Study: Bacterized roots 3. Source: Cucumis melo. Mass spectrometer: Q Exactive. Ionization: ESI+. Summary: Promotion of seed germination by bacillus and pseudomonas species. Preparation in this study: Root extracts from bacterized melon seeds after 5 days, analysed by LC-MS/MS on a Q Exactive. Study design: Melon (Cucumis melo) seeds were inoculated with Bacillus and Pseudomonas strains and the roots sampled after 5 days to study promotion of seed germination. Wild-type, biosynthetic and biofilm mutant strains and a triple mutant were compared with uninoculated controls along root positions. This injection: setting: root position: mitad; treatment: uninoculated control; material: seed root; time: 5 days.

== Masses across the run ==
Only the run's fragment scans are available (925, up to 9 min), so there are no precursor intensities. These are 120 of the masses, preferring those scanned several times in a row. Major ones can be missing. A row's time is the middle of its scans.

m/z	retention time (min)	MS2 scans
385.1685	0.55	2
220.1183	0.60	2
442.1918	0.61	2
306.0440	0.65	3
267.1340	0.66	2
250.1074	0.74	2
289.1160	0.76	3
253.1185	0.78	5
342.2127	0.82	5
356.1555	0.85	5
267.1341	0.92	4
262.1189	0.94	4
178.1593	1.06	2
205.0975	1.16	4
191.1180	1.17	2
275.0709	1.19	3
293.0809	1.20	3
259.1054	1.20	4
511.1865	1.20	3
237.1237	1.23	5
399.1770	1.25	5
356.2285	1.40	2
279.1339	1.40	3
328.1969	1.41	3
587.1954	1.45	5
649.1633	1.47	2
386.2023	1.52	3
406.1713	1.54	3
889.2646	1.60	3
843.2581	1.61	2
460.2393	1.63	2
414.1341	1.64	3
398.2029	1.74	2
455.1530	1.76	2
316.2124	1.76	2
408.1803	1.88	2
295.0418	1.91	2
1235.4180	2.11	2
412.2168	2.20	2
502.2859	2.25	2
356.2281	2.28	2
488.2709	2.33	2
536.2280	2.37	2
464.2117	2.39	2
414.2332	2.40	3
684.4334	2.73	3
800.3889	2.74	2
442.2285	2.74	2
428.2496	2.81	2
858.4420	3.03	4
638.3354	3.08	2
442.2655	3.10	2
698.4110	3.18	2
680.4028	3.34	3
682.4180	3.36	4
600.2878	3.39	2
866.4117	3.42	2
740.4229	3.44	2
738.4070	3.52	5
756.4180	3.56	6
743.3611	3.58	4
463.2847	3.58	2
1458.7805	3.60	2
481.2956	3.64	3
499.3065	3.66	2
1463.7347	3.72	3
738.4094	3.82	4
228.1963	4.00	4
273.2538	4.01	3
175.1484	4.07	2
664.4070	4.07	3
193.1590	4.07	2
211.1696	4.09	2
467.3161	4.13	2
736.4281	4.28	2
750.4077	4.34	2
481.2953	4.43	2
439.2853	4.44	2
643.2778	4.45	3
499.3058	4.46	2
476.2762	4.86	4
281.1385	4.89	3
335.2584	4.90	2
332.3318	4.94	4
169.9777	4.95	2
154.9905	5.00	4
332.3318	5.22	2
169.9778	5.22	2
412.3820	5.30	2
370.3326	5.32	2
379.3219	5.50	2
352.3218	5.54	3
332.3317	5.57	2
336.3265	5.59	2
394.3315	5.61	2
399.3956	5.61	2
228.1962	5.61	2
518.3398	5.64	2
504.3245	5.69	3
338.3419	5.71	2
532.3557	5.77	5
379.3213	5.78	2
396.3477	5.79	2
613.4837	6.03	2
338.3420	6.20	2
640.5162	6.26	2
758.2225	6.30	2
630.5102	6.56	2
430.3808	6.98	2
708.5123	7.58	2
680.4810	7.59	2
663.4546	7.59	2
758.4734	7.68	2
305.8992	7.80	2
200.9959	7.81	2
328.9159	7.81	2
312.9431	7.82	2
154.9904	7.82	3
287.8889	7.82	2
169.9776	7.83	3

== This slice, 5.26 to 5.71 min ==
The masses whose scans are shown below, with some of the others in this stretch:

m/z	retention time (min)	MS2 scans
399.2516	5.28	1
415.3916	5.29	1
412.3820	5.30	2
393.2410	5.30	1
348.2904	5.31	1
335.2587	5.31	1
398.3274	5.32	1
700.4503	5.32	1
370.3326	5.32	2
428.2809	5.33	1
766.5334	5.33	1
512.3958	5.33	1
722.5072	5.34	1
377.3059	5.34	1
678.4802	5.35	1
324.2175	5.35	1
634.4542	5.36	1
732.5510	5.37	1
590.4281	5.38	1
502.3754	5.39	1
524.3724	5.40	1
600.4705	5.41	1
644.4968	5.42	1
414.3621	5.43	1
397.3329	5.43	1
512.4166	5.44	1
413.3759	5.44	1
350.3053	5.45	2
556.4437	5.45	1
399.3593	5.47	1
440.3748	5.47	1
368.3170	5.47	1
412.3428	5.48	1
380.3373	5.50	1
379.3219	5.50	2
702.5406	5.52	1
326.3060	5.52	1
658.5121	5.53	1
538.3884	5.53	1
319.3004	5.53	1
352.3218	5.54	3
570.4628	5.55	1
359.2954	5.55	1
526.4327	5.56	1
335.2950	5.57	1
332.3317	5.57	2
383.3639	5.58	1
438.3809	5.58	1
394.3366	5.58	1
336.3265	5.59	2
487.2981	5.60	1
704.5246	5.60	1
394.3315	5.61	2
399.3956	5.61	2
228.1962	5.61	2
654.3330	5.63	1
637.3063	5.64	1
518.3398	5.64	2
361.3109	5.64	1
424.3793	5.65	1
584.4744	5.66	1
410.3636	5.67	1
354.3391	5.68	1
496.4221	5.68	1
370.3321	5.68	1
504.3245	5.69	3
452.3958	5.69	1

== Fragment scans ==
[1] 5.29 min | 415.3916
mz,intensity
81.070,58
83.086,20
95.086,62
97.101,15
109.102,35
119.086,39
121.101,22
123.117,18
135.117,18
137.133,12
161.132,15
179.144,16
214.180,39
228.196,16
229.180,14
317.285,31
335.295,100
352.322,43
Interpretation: Small ions: 161.132 C12H17+, 137.133 C10H17+, 135.117 C10H15+, 123.117 C9H15+, 121.101 C9H13+, 119.086 C9H11+, 109.102 C8H13+, 97.101 C7H13+, 95.086 C7H11+, 83.086 C6H11+, 81.070 C6H9+.

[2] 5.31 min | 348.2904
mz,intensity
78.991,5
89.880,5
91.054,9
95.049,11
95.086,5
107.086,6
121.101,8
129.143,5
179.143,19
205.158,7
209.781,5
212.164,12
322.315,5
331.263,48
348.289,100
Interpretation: The ion is C22H38NO2+. (p = 0.99).
Annotated peaks:
91.054 C7H7+
95.049 C6H7O+
95.086 C7H11+
107.086 C8H11+
121.101 C9H13+
179.143 C12H19O+
205.158 C14H21O+
212.164 C12H22NO2+
331.263 C22H35O2+ (loss of NH3)
348.289 C22H38NO2+ (precursor)

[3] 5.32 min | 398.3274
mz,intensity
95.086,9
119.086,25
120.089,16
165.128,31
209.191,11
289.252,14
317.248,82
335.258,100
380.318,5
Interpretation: The ion is C23H44NO4+. (p = 0.97).
Annotated peaks:
95.086 C7H11+
119.086 C9H11+
165.128 C11H17O+
209.191 C14H25O+
289.252 C20H33O+
317.248 C21H33O2+
335.258 C21H35O3+
380.318 C23H42NO3+ (loss of H2O)

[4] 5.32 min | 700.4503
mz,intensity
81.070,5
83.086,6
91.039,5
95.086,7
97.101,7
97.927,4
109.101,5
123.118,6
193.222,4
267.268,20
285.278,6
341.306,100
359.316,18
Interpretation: Best ion formula, uncertain: C33H66NO14+.
Annotated peaks:
81.070 C6H9+
83.086 C6H11+
91.039 C3H7O3+
95.086 C7H11+
97.101 C7H13+
109.101 C8H13+
123.118 C9H15+
267.268 C18H35O+
341.306 C21H41O3+
359.316 C21H43O4+

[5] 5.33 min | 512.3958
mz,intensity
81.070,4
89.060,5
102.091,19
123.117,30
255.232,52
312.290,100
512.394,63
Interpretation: Best ion formula, uncertain: C29H54NO6+. (p = 0.77).
Annotated peaks:
81.070 C6H9+
102.091 C5H12NO+
123.117 C9H15+
255.232 C16H31O2+
312.290 C19H38NO2+
512.394 C29H54NO6+ (precursor)

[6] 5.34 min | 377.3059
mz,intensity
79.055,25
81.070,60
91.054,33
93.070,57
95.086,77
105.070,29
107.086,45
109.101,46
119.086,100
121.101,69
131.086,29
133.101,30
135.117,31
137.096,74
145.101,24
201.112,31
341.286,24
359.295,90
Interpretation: The ion is C24H41O3+. (p = 1.00).
Annotated peaks:
79.055 C6H7+
81.070 C6H9+
91.054 C7H7+
93.070 C7H9+
95.086 C7H11+
105.070 C8H9+
107.086 C8H11+
109.101 C8H13+
119.086 C9H11+
121.101 C9H13+
131.086 C10H11+
133.101 C10H13+
135.117 C10H15+
137.096 C9H13O+
145.101 C11H13+
359.295 C24H39O2+ (loss of H2O)

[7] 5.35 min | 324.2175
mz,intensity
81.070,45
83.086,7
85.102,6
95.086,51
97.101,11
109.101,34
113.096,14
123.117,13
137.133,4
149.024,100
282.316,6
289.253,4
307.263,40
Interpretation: Likely formula C18H26O4 ([M+NH4]+, ion C18H30NO4+). (p = 0.94).
Annotated peaks:
81.070 C6H9+
83.086 C6H11+
85.102 C6H13+
95.086 C7H11+
97.101 C7H13+
109.101 C8H13+
113.096 C7H13O+
123.117 C9H15+
137.133 C10H17+
149.024 C8H5O3+

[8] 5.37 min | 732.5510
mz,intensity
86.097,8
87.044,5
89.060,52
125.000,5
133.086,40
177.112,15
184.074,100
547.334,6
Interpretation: Lipid: PC 32:1 (C40H78NO8P, [M+H]+). Sum composition; the individual chains are not resolved.
Annotated peaks:
86.097 C5H12N+
87.044 C4H7O2+
125.000 C2H6O4P+
184.074 C5H15NO4P+

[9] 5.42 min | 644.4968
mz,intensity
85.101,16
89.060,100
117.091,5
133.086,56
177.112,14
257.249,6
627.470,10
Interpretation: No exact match. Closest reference: Polidocanol, CCCCCCCCCCCCOCCOCCOCCOCCOCCOCCOCCOCCOCCO ([M+NH4]+ 600.4681), shifted by +44.0262 (+C2H4O). So [M+NH4]+ of C32H66O11. The scaffold is a hypothesis.
Annotated peaks:
85.101 C6H13+
89.060 C4H9O2+
117.091 C6H13O2+
133.086 C6H13O3+
177.112 C8H17O4+
257.249 C16H33O2+
627.470 C32H67O11+ (loss of NH3)

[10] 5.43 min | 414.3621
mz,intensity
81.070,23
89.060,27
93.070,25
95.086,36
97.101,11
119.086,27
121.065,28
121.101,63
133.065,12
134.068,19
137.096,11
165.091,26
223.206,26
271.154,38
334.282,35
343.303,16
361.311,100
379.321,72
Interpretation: Small ions: 121.101 C9H13+, 121.065 C8H9O+, 119.086 C9H11+, 97.101 C7H13+, 95.086 C7H11+, 93.070 C7H9+, 89.060 C4H9O2+, 81.070 C6H9+. Possible markers: 89.060 (polyethylene glycol unit).

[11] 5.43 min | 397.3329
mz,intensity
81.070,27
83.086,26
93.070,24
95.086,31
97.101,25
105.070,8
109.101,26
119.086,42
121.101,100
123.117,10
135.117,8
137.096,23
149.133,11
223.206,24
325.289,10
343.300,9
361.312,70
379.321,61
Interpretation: The ion is C24H45O4+. (p = 0.99). Likely class: Fatty Acyls.
Annotated peaks:
81.070 C6H9+
83.086 C6H11+
93.070 C7H9+
95.086 C7H11+
97.101 C7H13+
105.070 C8H9+
109.101 C8H13+
119.086 C9H11+
121.101 C9H13+
123.117 C9H15+
135.117 C10H15+
137.096 C9H13O+
149.133 C11H17+
223.206 C15H27O+
325.289 C24H37+
343.300 C24H39O+ (loss of 3 H2O)
361.312 C24H41O2+ (loss of 2 H2O)
379.321 C24H43O3+ (loss of H2O)

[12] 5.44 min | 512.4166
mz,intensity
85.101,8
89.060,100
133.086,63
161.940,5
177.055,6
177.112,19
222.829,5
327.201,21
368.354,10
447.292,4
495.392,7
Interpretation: Likely formula C26H54O8 ([M+NH4]+, ion C26H58NO8+). (p = 0.94). Likely class: Organooxygen compounds.
Annotated peaks:
85.101 C6H13+
89.060 C4H9O2+
133.086 C6H13O3+
177.112 C8H17O4+
327.201 C14H31O8+
368.354 C23H46NO2+
495.392 C26H55O8+ (loss of NH3)

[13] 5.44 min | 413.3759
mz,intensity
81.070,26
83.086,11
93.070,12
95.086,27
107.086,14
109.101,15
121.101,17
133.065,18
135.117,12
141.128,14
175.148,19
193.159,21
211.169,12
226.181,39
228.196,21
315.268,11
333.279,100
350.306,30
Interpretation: Small ions: 141.128 C9H17O+, 135.117 C10H15+, 121.101 C9H13+, 109.101 C8H13+, 107.086 C8H11+, 95.086 C7H11+, 93.070 C7H9+, 83.086 C6H11+, 81.070 C6H9+.

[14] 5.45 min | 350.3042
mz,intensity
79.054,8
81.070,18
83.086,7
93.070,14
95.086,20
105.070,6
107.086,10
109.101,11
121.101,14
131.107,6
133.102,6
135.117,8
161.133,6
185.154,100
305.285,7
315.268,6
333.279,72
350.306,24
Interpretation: The ion is C22H40NO2+. (p = 0.99).
Annotated peaks:
79.054 C6H7+
81.070 C6H9+
83.086 C6H11+
93.070 C7H9+
95.086 C7H11+
105.070 C8H9+
107.086 C8H11+
109.101 C8H13+
121.101 C9H13+
131.107 C7H15O2+
133.102 C10H13+
135.117 C10H15+
161.133 C12H17+
185.154 C11H21O2+
305.285 C21H37O+ (loss of CH3NO)
315.268 C22H35O+ (loss of H2O + NH3)
333.279 C22H37O2+ (loss of NH3)
350.306 C22H40NO2+ (precursor)

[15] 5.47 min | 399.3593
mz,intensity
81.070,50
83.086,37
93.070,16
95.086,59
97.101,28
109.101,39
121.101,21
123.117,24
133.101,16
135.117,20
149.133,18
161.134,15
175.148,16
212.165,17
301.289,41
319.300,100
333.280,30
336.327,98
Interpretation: Candidate ion formulas, none certain: C23H47N2O3+ 0.61. Top candidate: [M+H]+ of C23H46N2O3. Under C23H47N2O3+: fragments: 336.327 C22H42NO+, 319.300 C22H39O+, 301.289 C22H37+, 212.165 C12H22NO2+, 175.148 C13H19+, 161.134 C12H17+, 149.133 C11H17+, 135.117 C10H15+, 133.101 C10H13+, 123.117 C9H15+, 121.101 C9H13+, 109.101 C8H13+, 97.101 C7H13+, 95.086 C7H11+, 93.070 C7H9+, 83.086 C6H11+, 81.070 C6H9+.

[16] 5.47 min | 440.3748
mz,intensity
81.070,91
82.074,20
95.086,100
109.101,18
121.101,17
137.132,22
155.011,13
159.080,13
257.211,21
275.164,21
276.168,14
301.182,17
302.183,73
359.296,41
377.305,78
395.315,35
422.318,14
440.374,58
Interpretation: Best ion formula, uncertain: C26H50NO4+. (p = 0.81).
Annotated peaks:
81.070 C6H9+
95.086 C7H11+
109.101 C8H13+
121.101 C9H13+
137.132 C10H17+
159.080 C11H11O+
257.211 C15H29O3+
359.296 C24H39O2+
377.305 C24H41O3+
395.315 C24H43O4+ (loss of C2H7N)
440.374 C26H50NO4+ (precursor)

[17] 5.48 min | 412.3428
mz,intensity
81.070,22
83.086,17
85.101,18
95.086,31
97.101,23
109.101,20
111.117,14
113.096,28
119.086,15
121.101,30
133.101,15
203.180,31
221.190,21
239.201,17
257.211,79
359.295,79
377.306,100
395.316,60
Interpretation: The ion is C24H46NO4+. (p = 0.96).
Annotated peaks:
81.070 C6H9+
83.086 C6H11+
85.101 C6H13+
95.086 C7H11+
97.101 C7H13+
109.101 C8H13+
111.117 C8H15+
113.096 C7H13O+
119.086 C9H11+
121.101 C9H13+
133.101 C10H13+
203.180 C15H23+
221.190 C15H25O+
239.201 C15H27O2+
257.211 C15H29O3+
359.295 C24H39O2+ (loss of 2 H2O + NH3)
377.306 C24H41O3+ (loss of H2O + NH3)
395.316 C24H43O4+ (loss of NH3)

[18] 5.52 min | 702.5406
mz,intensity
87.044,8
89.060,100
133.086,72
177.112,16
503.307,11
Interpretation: Likely formula C35H72O12 ([M+NH4]+, ion C35H76NO12+). (p = 0.87).
Candidates for C35H72O12 [M+NH4]+, with the chance of each:
0.46 CCCCCCCCCCCCCOCCOCCOCCOCCOCCOCCOCCOCCOCCOCCOCCO
0.04 CC(C)CCCCCCCCCCOCCOCCOCCOCCOCCOCCOCCOCCOCCOCCOCCO
0.50 none of these
Annotated peaks:
87.044 C4H7O2+
89.060 C4H9O2+
133.086 C6H13O3+
177.112 C8H17O4+
503.307 C22H47O12+

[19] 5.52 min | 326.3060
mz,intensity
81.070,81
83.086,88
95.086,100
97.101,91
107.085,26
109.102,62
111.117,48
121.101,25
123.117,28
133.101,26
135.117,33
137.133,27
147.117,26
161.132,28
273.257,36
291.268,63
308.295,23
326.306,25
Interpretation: The ion is C20H40NO2+. (p = 0.99).
Annotated peaks:
81.070 C6H9+
83.086 C6H11+
95.086 C7H11+
97.101 C7H13+
107.085 C8H11+
109.102 C8H13+
111.117 C8H15+
121.101 C9H13+
123.117 C9H15+
133.101 C10H13+
135.117 C10H15+
137.133 C10H17+
147.117 C11H15+
161.132 C12H17+
273.257 C20H33+ (loss of 2 H2O + NH3)
291.268 C20H35O+ (loss of H2O + NH3)
308.295 C20H38NO+ (loss of H2O)
326.306 C20H40NO2+ (precursor)

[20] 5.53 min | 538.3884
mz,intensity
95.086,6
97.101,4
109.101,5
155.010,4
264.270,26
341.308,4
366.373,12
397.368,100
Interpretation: Level 3: LPE 22:0 | C27H56NO7P | [M+H]+.
Annotated peaks:
95.086 C7H11+
97.101 C7H13+
109.101 C8H13+
155.010 C3H8O5P+
264.270 C18H34N+
366.373 C24H48NO+
397.368 C25H49O3+

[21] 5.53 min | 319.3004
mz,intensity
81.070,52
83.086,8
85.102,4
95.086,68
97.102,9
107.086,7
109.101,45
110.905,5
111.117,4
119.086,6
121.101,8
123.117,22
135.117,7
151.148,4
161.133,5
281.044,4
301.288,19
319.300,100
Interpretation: The ion is C22H39O+. (p = 1.00).
Annotated peaks:
81.070 C6H9+
83.086 C6H11+
85.102 C6H13+
95.086 C7H11+
97.102 C7H13+
107.086 C8H11+
109.101 C8H13+
111.117 C8H15+
119.086 C9H11+
121.101 C9H13+
123.117 C9H15+
135.117 C10H15+
151.148 C11H19+
161.133 C12H17+
301.288 C22H37+ (loss of H2O)
319.300 C22H39O+ (precursor)

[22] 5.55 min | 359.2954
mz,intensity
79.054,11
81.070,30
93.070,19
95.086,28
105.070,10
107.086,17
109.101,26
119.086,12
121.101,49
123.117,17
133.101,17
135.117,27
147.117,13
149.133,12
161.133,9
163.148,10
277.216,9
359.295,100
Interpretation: The ion is C24H39O2+. (p = 1.00).
Annotated peaks:
79.054 C6H7+
81.070 C6H9+
93.070 C7H9+
95.086 C7H11+
105.070 C8H9+
107.086 C8H11+
109.101 C8H13+
119.086 C9H11+
121.101 C9H13+
123.117 C9H15+
133.101 C10H13+
135.117 C10H15+
147.117 C11H15+
149.133 C11H17+
161.133 C12H17+
163.148 C12H19+
277.216 C18H29O2+ (loss of C6H10)
359.295 C24H39O2+ (precursor)

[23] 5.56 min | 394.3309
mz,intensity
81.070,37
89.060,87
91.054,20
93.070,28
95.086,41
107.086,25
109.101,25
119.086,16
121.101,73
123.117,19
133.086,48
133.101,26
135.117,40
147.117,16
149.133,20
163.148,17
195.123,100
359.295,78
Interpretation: Likely formula C24H40O3 ([M+NH4]+, ion C24H44NO3+). This scan alone may not settle the call. (p = 0.75).
Annotated peaks:
81.070 C6H9+
91.054 C7H7+
93.070 C7H9+
95.086 C7H11+
107.086 C8H11+
109.101 C8H13+
119.086 C9H11+
121.101 C9H13+
123.117 C9H15+
133.101 C10H13+
135.117 C10H15+
147.117 C11H15+
149.133 C11H17+
163.148 C12H19+
359.295 C24H39O2+ (loss of H2O + NH3)

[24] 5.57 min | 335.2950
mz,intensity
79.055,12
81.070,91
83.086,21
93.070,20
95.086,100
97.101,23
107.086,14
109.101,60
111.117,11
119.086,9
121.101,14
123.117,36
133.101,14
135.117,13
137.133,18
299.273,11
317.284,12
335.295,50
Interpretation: The ion is C22H39O2+. (p = 1.00).
Annotated peaks:
79.055 C6H7+
81.070 C6H9+
83.086 C6H11+
93.070 C7H9+
95.086 C7H11+
97.101 C7H13+
107.086 C8H11+
109.101 C8H13+
111.117 C8H15+
119.086 C9H11+
121.101 C9H13+
123.117 C9H15+
133.101 C10H13+
135.117 C10H15+
137.133 C10H17+
299.273 C22H35+ (loss of 2 H2O)
317.284 C22H37O+ (loss of H2O)
335.295 C22H39O2+ (precursor)

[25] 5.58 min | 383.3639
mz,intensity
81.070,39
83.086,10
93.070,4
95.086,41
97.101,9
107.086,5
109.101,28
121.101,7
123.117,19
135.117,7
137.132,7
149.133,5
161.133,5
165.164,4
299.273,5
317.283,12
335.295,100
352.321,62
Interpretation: Candidate ion formulas, none certain: C23H47N2O2+ 0.39. Neutral losses: CH5N to 352.321. Small ions: 161.133 C12H17+, 137.132 C10H17+, 135.117 C10H15+, 123.117 C9H15+, 121.101 C9H13+, 109.101 C8H13+, 107.086 C8H11+, 97.101 C7H13+, 95.086 C7H11+, 83.086 C6H11+, 81.070 C6H9+.

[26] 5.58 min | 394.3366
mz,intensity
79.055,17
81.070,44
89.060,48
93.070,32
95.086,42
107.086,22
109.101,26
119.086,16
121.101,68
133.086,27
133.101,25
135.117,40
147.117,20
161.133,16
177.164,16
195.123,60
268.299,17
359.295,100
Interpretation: Small ions: 161.133 C12H17+, 147.117 C11H15+, 135.117 C10H15+, 133.101 C10H13+, 133.086 C6H13O3+, 121.101 C9H13+, 119.086 C9H11+, 109.101 C8H13+, 107.086 C8H11+, 95.086 C7H11+, 93.070 C7H9+, 89.060 C4H9O2+, 81.070 C6H9+, 79.055 C6H7+. Possible markers: 133.086 (polyethylene glycol unit), 89.060 (polyethylene glycol unit).

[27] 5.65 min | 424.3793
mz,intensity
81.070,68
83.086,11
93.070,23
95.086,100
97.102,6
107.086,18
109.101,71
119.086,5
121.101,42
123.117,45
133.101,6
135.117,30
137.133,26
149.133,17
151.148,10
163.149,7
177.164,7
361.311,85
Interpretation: The ion is C26H50NO3+. (p = 1.00).
Annotated peaks:
81.070 C6H9+
83.086 C6H11+
93.070 C7H9+
95.086 C7H11+
97.102 C7H13+
107.086 C8H11+
109.101 C8H13+
119.086 C9H11+
121.101 C9H13+
123.117 C9H15+
133.101 C10H13+
135.117 C10H15+
137.133 C10H17+
149.133 C11H17+
151.148 C11H19+
163.149 C12H19+
177.164 C13H21+
361.311 C24H41O2+

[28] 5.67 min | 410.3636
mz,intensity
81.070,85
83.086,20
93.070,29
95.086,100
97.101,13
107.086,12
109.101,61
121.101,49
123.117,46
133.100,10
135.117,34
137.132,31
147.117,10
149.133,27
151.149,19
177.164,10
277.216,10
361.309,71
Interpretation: Likely formula C25H44O3 ([M+NH4]+, ion C25H48NO3+). (p = 0.85).
Annotated peaks:
81.070 C6H9+
83.086 C6H11+
93.070 C7H9+
95.086 C7H11+
97.101 C7H13+
107.086 C8H11+
109.101 C8H13+
121.101 C9H13+
123.117 C9H15+
133.100 C10H13+
135.117 C10H15+
137.132 C10H17+
147.117 C11H15+
149.133 C11H17+
151.149 C11H19+
177.164 C13H21+
361.309 C24H41O2+

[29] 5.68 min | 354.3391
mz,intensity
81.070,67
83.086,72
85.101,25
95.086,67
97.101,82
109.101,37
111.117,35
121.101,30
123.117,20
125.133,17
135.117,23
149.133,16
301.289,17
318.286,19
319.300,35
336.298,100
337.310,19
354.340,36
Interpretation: The ion is C22H44NO2+. (p = 0.96).
Annotated peaks:
81.070 C6H9+
83.086 C6H11+
85.101 C6H13+
95.086 C7H11+
97.101 C7H13+
109.101 C8H13+
111.117 C8H15+
121.101 C9H13+
123.117 C9H15+
125.133 C9H17+
135.117 C10H15+
149.133 C11H17+
301.289 C22H37+ (loss of 2 H2O + NH3)
319.300 C22H39O+ (loss of H2O + NH3)
337.310 C22H41O2+ (loss of NH3)
354.340 C22H44NO2+ (precursor)

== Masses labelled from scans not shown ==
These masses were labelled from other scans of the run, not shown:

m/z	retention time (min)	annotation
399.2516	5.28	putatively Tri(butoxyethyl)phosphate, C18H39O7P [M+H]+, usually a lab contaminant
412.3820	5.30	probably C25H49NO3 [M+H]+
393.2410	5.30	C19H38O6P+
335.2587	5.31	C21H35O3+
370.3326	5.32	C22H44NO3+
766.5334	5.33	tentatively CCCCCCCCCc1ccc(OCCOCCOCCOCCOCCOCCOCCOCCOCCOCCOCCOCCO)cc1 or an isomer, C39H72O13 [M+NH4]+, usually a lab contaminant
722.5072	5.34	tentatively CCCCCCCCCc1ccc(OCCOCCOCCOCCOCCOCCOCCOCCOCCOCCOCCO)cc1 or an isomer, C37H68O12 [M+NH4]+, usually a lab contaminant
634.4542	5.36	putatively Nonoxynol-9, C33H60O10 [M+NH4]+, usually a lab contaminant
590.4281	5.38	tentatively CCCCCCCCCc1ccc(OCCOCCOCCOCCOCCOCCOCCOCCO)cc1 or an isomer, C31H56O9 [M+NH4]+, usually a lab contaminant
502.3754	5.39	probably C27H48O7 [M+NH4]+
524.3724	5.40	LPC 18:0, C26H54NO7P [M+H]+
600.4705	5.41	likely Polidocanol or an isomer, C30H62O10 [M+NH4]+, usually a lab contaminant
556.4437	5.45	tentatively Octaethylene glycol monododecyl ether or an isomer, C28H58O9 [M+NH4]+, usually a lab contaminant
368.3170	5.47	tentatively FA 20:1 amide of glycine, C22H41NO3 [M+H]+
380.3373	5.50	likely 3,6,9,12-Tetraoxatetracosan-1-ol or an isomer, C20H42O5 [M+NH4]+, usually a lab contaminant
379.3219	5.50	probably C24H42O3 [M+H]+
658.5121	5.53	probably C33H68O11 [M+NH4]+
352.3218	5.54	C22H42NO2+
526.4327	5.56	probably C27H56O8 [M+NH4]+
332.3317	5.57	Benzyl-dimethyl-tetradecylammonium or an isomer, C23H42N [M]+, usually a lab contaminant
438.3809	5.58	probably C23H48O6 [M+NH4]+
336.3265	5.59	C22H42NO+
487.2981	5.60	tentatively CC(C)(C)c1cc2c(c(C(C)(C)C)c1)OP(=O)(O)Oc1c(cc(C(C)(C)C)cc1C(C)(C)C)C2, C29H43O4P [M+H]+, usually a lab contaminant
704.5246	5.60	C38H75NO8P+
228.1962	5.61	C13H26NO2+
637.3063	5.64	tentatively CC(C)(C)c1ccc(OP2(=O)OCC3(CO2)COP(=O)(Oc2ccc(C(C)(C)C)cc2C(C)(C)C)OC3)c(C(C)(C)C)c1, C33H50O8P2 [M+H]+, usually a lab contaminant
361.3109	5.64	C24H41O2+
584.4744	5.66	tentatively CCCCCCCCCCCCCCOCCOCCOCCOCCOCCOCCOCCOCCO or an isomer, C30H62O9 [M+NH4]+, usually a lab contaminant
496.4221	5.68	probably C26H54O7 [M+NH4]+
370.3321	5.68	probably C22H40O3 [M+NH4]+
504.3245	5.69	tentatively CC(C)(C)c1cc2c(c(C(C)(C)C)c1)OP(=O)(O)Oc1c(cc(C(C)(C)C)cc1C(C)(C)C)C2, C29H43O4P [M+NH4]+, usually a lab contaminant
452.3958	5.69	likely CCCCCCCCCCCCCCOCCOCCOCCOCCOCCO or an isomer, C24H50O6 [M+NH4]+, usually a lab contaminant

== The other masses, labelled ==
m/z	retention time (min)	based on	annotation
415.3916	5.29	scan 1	not assigned
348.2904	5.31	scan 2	C22H38NO2+
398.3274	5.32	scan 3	C23H44NO4+
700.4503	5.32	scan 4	tentatively C33H66NO14+
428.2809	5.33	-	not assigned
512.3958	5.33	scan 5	tentatively C29H54NO6+
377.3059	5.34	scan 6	C24H41O3+
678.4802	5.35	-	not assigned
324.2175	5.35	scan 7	probably C18H26O4 [M+NH4]+
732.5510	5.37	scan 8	PC 32:1, C40H78NO8P [M+H]+
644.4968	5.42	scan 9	probably C32H66O11 [M+NH4]+
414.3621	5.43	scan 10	not assigned
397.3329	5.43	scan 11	C24H45O4+
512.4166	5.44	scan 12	probably C26H54O8 [M+NH4]+
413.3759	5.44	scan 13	not assigned
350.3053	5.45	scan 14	C22H40NO2+
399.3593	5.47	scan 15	not assigned
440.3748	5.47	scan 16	tentatively C26H50NO4+
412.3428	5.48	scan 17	C24H46NO4+
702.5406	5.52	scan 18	probably C35H72O12 [M+NH4]+
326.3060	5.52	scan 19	C20H40NO2+
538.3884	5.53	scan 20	LPE 22:0, C27H56NO7P [M+H]+
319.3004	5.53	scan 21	C22H39O+
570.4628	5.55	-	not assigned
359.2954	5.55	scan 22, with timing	probably [M+H-H2O]+ of the molecule that gives 394.3315 (C24H40O3)
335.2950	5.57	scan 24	C22H39O2+
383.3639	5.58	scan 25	not assigned
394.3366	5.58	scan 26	not assigned
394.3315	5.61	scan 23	probably C24H40O3 [M+NH4]+
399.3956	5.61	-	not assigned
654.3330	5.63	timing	probably [M+NH4]+ of the molecule that gives 637.3063 (C33H50O8P2), usually a lab contaminant
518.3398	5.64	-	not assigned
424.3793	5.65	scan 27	C26H50NO3+
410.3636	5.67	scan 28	probably C25H44O3 [M+NH4]+
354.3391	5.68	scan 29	C22H44NO2+

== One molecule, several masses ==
- At 5.61 min, 2 masses probably come from one molecule, C24H40O3: 394.3315 [M+NH4]+ and 359.2954 [M+H-H2O]+.
- At 5.64 min, 2 masses probably come from one molecule, tentatively CC(C)(C)c1ccc(OP2(=O)OCC3(CO2)COP(=O)(Oc2ccc(C(C)(C)C)cc2C(C)(C)C)OC3)c(C(C)(C)C)c1 (C33H50O8P2), usually a lab contaminant: 637.3063 [M+H]+ and 654.3330 [M+NH4]+.